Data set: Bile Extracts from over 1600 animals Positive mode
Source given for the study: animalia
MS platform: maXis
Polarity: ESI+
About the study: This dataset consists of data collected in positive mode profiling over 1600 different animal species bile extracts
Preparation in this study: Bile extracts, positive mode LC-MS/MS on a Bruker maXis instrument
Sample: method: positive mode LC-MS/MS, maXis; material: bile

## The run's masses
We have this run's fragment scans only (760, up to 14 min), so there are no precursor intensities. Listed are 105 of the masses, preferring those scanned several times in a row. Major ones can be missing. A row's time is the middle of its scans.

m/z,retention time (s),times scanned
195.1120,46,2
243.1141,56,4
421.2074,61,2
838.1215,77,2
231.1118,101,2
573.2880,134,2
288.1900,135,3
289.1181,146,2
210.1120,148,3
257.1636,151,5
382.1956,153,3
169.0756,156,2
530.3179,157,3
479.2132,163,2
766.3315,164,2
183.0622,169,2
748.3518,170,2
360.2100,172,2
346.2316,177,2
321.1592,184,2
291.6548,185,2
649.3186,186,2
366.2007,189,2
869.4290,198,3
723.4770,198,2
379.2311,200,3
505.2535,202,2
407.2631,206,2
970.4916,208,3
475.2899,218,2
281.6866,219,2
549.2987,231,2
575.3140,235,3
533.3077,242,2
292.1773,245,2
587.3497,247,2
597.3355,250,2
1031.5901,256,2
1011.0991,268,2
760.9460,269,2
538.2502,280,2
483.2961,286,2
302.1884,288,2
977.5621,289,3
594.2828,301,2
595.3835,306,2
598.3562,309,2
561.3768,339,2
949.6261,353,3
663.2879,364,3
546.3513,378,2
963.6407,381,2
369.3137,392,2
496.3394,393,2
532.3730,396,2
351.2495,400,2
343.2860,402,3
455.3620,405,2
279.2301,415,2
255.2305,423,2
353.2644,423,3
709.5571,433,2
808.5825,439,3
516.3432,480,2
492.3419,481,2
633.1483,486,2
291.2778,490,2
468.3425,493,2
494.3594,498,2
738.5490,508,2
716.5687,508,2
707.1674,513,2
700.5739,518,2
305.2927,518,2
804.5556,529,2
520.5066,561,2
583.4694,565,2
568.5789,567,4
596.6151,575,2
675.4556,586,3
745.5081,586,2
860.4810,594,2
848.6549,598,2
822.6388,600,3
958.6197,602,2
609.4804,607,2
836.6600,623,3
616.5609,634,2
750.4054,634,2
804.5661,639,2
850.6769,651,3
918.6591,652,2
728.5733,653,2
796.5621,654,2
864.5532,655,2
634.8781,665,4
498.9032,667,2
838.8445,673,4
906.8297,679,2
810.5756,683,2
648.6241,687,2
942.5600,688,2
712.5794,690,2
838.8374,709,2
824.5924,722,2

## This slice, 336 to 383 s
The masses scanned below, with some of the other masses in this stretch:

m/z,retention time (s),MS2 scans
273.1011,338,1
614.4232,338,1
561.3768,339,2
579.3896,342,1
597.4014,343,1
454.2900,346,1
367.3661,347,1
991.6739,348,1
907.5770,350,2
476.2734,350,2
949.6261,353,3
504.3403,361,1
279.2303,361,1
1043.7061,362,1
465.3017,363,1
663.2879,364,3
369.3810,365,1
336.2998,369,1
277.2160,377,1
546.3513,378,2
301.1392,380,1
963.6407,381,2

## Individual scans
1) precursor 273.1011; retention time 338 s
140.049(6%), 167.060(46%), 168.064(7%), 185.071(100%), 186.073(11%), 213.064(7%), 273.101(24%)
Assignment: Tentatively phenyl(9H-pyrido[3,4-b]indol-1-yl)methanone, O=C(c1ccccc1)c1nccc2c1[nH]c1ccccc12 (C18H12N2O, [M+H]+).
Chance of each structure for C18H12N2O [M+H]+: 0.70 phenyl(9H-pyrido[3,4-b]indol-1-yl)methanone, O=C(c1ccccc1)c1nccc2c1[nH]c1ccccc12 | 0.30 not listed
Peak assignments: 140.049 C10H6N+ (C8H7NO lost) | 167.060 C11H7N2+ (C7H6O lost) | 185.071 C11H9N2O+ (C7H4 lost) | 273.101 C18H13N2O+ (precursor)

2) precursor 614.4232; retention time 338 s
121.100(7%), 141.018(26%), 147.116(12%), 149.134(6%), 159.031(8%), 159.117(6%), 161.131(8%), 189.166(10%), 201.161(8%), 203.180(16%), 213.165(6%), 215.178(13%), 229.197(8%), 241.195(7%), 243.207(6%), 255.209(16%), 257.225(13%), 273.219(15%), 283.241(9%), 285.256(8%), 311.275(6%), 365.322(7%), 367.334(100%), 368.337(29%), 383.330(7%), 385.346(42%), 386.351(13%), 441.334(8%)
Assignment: Ion C33H60NO9+, likely [M+NH4]+ of C33H56O9; structure open.
Peak assignments: 121.100 C9H13+ | 141.018 C6H5O4+ | 147.116 C11H15+ | 159.117 C12H15+ | 161.131 C12H17+ | 203.180 C15H23+ | 215.178 C16H23+ | 241.195 C18H25+ | 243.207 C18H27+ | 255.209 C19H27+ | 257.225 C19H29+ | 273.219 C19H29O+ | 283.241 C21H31+ | 285.256 C21H33+ | 311.275 C23H35+ | 385.346 C27H45O+

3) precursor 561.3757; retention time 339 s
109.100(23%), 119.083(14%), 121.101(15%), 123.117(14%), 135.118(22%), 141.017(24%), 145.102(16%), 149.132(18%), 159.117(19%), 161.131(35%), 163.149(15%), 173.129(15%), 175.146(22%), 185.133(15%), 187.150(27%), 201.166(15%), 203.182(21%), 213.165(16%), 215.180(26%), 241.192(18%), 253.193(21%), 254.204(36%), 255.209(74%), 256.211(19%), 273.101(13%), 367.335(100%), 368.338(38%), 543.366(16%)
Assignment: Best ion formula, uncertain: C33H53O7+.
Chance of each structure for C33H52O7 [M+H]+: 0.29 Vitamin D3 glucosiduronate, C=C1CCC(OC2OC(C(=O)O)C(O)C(O)C2O)CC1=CC=C1CCCC2(C)C1CCC2C(C)CCCC(C)C | 0.71 not listed
Peak assignments: 109.100 C8H13+ | 121.101 C9H13+ | 123.117 C9H15+ | 141.017 C6H5O4+ | 145.102 C11H13+ | 149.132 C11H17+ | 159.117 C12H15+ | 161.131 C12H17+ | 163.149 C12H19+ | 175.146 C13H19+ | 185.133 C14H17+ | 213.165 C16H21+ | 215.180 C16H23+ | 253.193 C19H25+ | 255.209 C19H27+ | 367.335 C27H43+ (C6H10O7 lost) | 543.366 C33H51O6+ (H2O lost)

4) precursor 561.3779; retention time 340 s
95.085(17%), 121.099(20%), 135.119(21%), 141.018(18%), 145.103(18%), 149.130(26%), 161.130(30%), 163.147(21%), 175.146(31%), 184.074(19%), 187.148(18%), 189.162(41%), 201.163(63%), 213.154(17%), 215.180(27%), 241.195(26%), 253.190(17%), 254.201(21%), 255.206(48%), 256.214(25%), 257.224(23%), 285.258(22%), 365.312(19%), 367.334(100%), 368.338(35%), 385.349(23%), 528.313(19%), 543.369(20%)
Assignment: The ion is C33H53O7+. Another ion of the same compound would help confirm this.
Peak assignments: 95.085 C7H11+ | 141.018 C6H5O4+ | 163.147 C12H19+ | 175.146 C13H19+ | 187.148 C14H19+ | 189.162 C14H21+ | 201.163 C15H21+ | 215.180 C16H23+ | 241.195 C18H25+ | 257.224 C19H29+ | 285.258 C21H33+ | 367.334 C27H43+ (C6H10O7 lost) | 543.369 C33H51O6+ (H2O lost)

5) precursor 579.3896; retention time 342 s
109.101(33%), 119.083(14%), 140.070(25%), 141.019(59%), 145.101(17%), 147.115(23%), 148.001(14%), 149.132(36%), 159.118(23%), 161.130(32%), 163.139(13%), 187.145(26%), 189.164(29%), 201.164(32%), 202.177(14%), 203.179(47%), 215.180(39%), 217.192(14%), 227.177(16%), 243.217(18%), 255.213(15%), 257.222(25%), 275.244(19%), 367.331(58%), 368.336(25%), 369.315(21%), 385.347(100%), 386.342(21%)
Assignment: The ion is C33H55O8+. Likely class: Steroids and steroid derivatives.
Peak assignments: 109.101 C8H13+ | 145.101 C11H13+ | 147.115 C11H15+ | 149.132 C11H17+ | 159.118 C12H15+ | 189.164 C14H21+ | 201.164 C15H21+ | 203.179 C15H23+ | 215.180 C16H23+ | 217.192 C16H25+ | 227.177 C17H23+ | 367.331 C27H43+ | 369.315 C26H41O+ | 385.347 C27H45O+ (C6H10O7 lost)

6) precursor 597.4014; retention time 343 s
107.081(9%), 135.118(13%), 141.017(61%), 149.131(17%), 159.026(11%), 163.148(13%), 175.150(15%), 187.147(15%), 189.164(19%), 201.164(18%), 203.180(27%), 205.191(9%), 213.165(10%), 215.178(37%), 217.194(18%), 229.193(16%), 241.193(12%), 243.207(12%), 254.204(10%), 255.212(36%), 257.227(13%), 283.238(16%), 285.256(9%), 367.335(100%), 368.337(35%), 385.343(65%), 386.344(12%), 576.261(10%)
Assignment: Elutes with scan 2, and the two masses fit one molecule, C33H56O9, as [M+NH4]+ there and [M+H]+ here. So this ion is probably C33H57O9+.
Peak assignments: 135.118 C10H15+ | 141.017 C6H5O4+ | 149.131 C11H17+ | 163.148 C12H19+ | 187.147 C14H19+ | 189.164 C14H21+ | 201.164 C15H21+ | 203.180 C15H23+ | 215.178 C16H23+ | 217.194 C16H25+ | 229.193 C17H25+ | 241.193 C18H25+ | 257.227 C19H29+ | 283.238 C21H31+ | 285.256 C21H33+ | 367.335 C27H43+ | 385.343 C27H45O+

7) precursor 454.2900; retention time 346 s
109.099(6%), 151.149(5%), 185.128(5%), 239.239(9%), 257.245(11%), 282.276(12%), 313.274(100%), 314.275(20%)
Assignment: Lipid: LPE 16:0 (C21H44NO7P, [M+H]+).
Peak assignments: 151.149 C11H19+ | 257.245 C16H33O2+ (C5H12NO5P lost) | 282.276 C18H36NO+ (C3H9O6P lost) | 313.274 C19H37O3+ (C2H8NO4P lost)

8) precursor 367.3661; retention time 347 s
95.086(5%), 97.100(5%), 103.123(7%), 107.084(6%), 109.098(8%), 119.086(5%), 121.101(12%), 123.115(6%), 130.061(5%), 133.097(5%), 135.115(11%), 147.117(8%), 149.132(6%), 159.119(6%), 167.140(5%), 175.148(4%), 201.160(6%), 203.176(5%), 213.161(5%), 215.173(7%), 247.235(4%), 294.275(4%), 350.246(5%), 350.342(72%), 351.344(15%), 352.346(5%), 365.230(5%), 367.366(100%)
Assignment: Likely the lipid FA 19:1 amide of putrescine (C23H46N2O, [M+H]+).
Peak assignments: 95.086 C7H11+ | 97.100 C7H13+ | 103.123 C5H15N2+ | 107.084 C8H11+ | 119.086 C9H11+ | 121.101 C9H13+ | 123.115 C9H15+ | 147.117 C11H15+ | 149.132 C11H17+ | 175.148 C13H19+ | 350.342 C23H44NO+ (NH3 lost) | 367.366 C23H47N2O+ (precursor)

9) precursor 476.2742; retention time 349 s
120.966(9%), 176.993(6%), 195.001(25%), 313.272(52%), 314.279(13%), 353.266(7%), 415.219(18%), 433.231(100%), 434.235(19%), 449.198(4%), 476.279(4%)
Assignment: Appears at about the same time as scan 7, and the two masses fit one molecule, C21H44NO7P, as [M+H]+ there and [M+Na]+ here. LPE 16:0, C21H44NO7P, [M+Na]+ (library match).
Peak assignments: 195.001 C3H9NaO6P+ | 313.272 C19H37O3+ (C2H7NNaO4P lost) | 353.266 C19H38NaO4+ (C2H6NO3P lost) | 415.219 C19H37NaO6P+ (C2H7NO lost) | 433.231 C19H39NaO7P+ (C2H5N lost)

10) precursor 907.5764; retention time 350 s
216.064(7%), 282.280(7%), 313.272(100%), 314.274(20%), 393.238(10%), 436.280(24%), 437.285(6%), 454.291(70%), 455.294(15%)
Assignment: Elutes with scan 7, and the two masses fit one molecule, C21H44NO7P, as [M+H]+ there and [2M+H]+ here. That would make the ion C42H89N2O14P2+.
Peak assignments: 282.280 C18H36NO+ | 313.272 C19H37O3+

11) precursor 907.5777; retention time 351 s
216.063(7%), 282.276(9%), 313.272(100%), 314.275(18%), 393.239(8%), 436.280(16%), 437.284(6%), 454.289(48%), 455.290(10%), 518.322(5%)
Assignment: Appears at about the same time as scan 7, and together they fit one molecule, C21H44NO7P, as [M+H]+ there and [2M+H]+ here. That would make the ion C42H89N2O14P2+.
Peak assignments: 282.276 C18H36NO+

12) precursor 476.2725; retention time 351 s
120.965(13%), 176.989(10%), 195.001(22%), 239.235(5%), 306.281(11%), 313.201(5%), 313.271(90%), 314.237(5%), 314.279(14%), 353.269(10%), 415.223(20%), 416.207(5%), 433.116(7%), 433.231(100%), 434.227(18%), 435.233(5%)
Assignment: Elutes with scan 7, and together they fit one molecule, C21H44NO7P, as [M+H]+ there and [M+Na]+ here. C21H44NO7P, [M+Na]+: LPE 16:0 or an isomer (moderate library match).
Peak assignments: 195.001 C3H9NaO6P+ | 313.271 C19H37O3+ (C2H7NNaO4P lost) | 415.223 C19H37NaO6P+ (C2H7NO lost) | 433.231 C19H39NaO7P+ (C2H5N lost)

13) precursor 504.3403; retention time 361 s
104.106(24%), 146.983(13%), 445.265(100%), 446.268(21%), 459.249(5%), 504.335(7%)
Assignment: A weak lead: LPC O-16:0, C24H52NO6P, [M+Na]+.
Peak assignments: 104.106 C5H14NO+ | 445.265 C21H43NaO6P+ (C3H9N lost) | 504.335 C24H52NNaO6P+ (precursor)

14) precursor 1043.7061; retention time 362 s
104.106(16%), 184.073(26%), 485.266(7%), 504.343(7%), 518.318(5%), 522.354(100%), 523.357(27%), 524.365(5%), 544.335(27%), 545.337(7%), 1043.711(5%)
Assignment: The ion is C52H105N2O14P2+. Some main peaks are unassigned, so the spectrum may be mixed.

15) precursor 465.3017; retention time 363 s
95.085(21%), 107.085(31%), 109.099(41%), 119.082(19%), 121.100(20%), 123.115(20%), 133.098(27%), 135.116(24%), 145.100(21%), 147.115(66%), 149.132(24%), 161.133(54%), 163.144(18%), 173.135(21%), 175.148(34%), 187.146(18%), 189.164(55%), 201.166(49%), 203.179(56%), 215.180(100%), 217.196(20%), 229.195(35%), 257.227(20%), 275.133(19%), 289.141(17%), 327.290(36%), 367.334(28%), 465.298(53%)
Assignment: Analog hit: 5beta-Cholestane-3alpha,7alpha,26-triol | CC(CO)CCCC(C)C1CCC2C3C(O)CC4CC(O)CCC4(C)C3CCC12C | [M+H-2H2O]+ | delta +79.9568 | +O3S. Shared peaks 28, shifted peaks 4. That gives C27H45O4S+. Reads as sulfate added. The link is tentative.
Peak assignments: 95.085 C7H11+ | 107.085 C8H11+ | 121.100 C9H13+ | 135.116 C10H15+ | 145.100 C11H13+ | 147.115 C11H15+ | 149.132 C11H17+ | 161.133 C12H17+ | 173.135 C10H21S+ | 175.148 C13H19+ | 187.146 C14H19+ | 189.164 C14H21+ | 201.166 C12H25S+ | 203.179 C15H23+ | 215.180 C16H23+ | 217.196 C13H29S+ | 289.141 C17H21O4+ | 465.298 C27H45O4S+ (precursor)

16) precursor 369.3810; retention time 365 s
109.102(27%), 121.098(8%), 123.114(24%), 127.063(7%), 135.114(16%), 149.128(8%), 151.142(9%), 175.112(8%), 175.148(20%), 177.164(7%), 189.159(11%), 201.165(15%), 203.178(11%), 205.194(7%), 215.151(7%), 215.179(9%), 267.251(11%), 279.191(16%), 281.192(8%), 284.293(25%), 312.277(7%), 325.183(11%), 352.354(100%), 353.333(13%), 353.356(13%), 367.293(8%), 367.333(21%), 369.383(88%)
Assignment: Best ion formula, uncertain: C23H49N2O+.
Peak assignments: 109.102 C8H13+ | 175.148 C13H19+ | 177.164 C13H21+ | 284.293 C18H38NO+ (C5H11N lost) | 352.354 C23H46NO+ (NH3 lost) | 369.383 C23H49N2O+ (precursor)

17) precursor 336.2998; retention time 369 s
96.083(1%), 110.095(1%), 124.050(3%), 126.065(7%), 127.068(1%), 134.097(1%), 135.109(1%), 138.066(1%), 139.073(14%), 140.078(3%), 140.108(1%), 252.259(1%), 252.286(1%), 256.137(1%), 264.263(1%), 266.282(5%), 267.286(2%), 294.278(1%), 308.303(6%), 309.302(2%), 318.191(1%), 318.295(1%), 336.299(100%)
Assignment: Ion C20H38N3O+, likely [M+H]+ of C20H37N3O; structure open.
Peak assignments: 110.095 C7H12N+ | 124.050 C5H6N3O+ | 126.065 C5H8N3O+ | 134.097 C9H12N+ | 138.066 C6H8N3O+ (C14H30 lost) | 140.108 C8H14NO+ (C12H24N2 lost) | 266.282 C18H36N+ (C2H2N2O lost) | 294.278 C19H36NO+ (CH2N2 lost) | 308.303 C19H38N3+ (CO lost) | 336.299 C20H38N3O+ (precursor)

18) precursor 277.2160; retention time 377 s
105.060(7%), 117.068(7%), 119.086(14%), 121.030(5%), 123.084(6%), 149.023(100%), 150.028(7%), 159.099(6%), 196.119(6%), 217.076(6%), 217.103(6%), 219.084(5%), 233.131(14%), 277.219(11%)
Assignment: The ion is C18H29O2+. A better scan would help confirm this. Some main peaks are unassigned, so the spectrum may be mixed.

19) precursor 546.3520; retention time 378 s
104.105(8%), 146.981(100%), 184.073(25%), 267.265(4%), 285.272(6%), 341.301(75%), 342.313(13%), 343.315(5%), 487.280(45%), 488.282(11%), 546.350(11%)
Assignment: Likely the lipid LPC 18:0 (C26H54NO7P, [M+Na]+).
Peak assignments: 104.105 C5H14NO+ | 146.981 C2H5NaO4P+ | 267.265 C18H35O+ | 341.301 C21H41O3+ | 487.280 C23H45NaO7P+ (C3H9N lost) | 546.350 C26H54NNaO7P+ (precursor)

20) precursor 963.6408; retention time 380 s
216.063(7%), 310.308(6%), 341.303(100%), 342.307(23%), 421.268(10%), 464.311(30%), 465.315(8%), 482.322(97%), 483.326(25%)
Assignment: The ion is C46H97N2O14P2+. Likely class: Glycerophospholipids.
Peak assignments: 310.308 C20H40NO+ | 341.303 C21H41O3+

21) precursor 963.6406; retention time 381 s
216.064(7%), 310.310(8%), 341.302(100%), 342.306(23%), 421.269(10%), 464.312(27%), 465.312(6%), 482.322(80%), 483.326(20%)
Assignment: The ion is C46H97N2O14P2+. Likely class: Glycerophospholipids.
Peak assignments: 310.310 C20H40NO+ | 341.302 C21H41O3+

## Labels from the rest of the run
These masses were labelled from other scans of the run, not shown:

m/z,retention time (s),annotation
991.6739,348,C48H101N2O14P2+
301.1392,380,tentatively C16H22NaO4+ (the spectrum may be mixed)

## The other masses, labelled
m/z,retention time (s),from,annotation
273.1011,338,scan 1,"tentatively phenyl(9H-pyrido[3,4-b]indol-1-yl)methanone, C18H12N2O [M+H]+"
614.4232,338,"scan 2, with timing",probably [M+NH4]+ of the molecule that gives 597.4014 (C33H56O9)
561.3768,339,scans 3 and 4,tentatively C33H53O7+
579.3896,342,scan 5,C33H55O8+
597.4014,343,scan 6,probably C33H56O9 [M+H]+
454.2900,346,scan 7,"LPE 16:0, C21H44NO7P [M+H]+"
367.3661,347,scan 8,"likely FA 19:1 amide of putrescine, C23H46N2O [M+H]+"
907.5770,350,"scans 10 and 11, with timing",probably [2M+H]+ of the molecule that gives 454.2900 (LPE 16:0)
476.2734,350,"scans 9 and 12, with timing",probably [M+Na]+ of the molecule that gives 454.2900 (LPE 16:0)
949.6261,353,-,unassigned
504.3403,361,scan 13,"tentatively LPC O-16:0, C24H52NO6P [M+Na]+"
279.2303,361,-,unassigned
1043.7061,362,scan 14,probably C52H105N2O14P2+ (the spectrum may be mixed)
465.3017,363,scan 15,C27H45O4S+
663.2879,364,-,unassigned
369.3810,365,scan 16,tentatively C23H49N2O+
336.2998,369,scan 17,probably C20H37N3O [M+H]+
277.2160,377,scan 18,probably C18H29O2+ (the spectrum may be mixed)
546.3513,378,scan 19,"likely LPC 18:0, C26H54NO7P [M+Na]+"
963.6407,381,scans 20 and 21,C46H97N2O14P2+

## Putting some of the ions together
- At 343 s, 2 masses probably come from one molecule, C33H56O9: 597.4014 [M+H]+ and 614.4232 [M+NH4]+.
- At 346 s, 3 masses probably come from one molecule, LPE 16:0 (C21H44NO7P): 454.2900 [M+H]+, 476.2734 [M+Na]+ and 907.5770 [2M+H]+.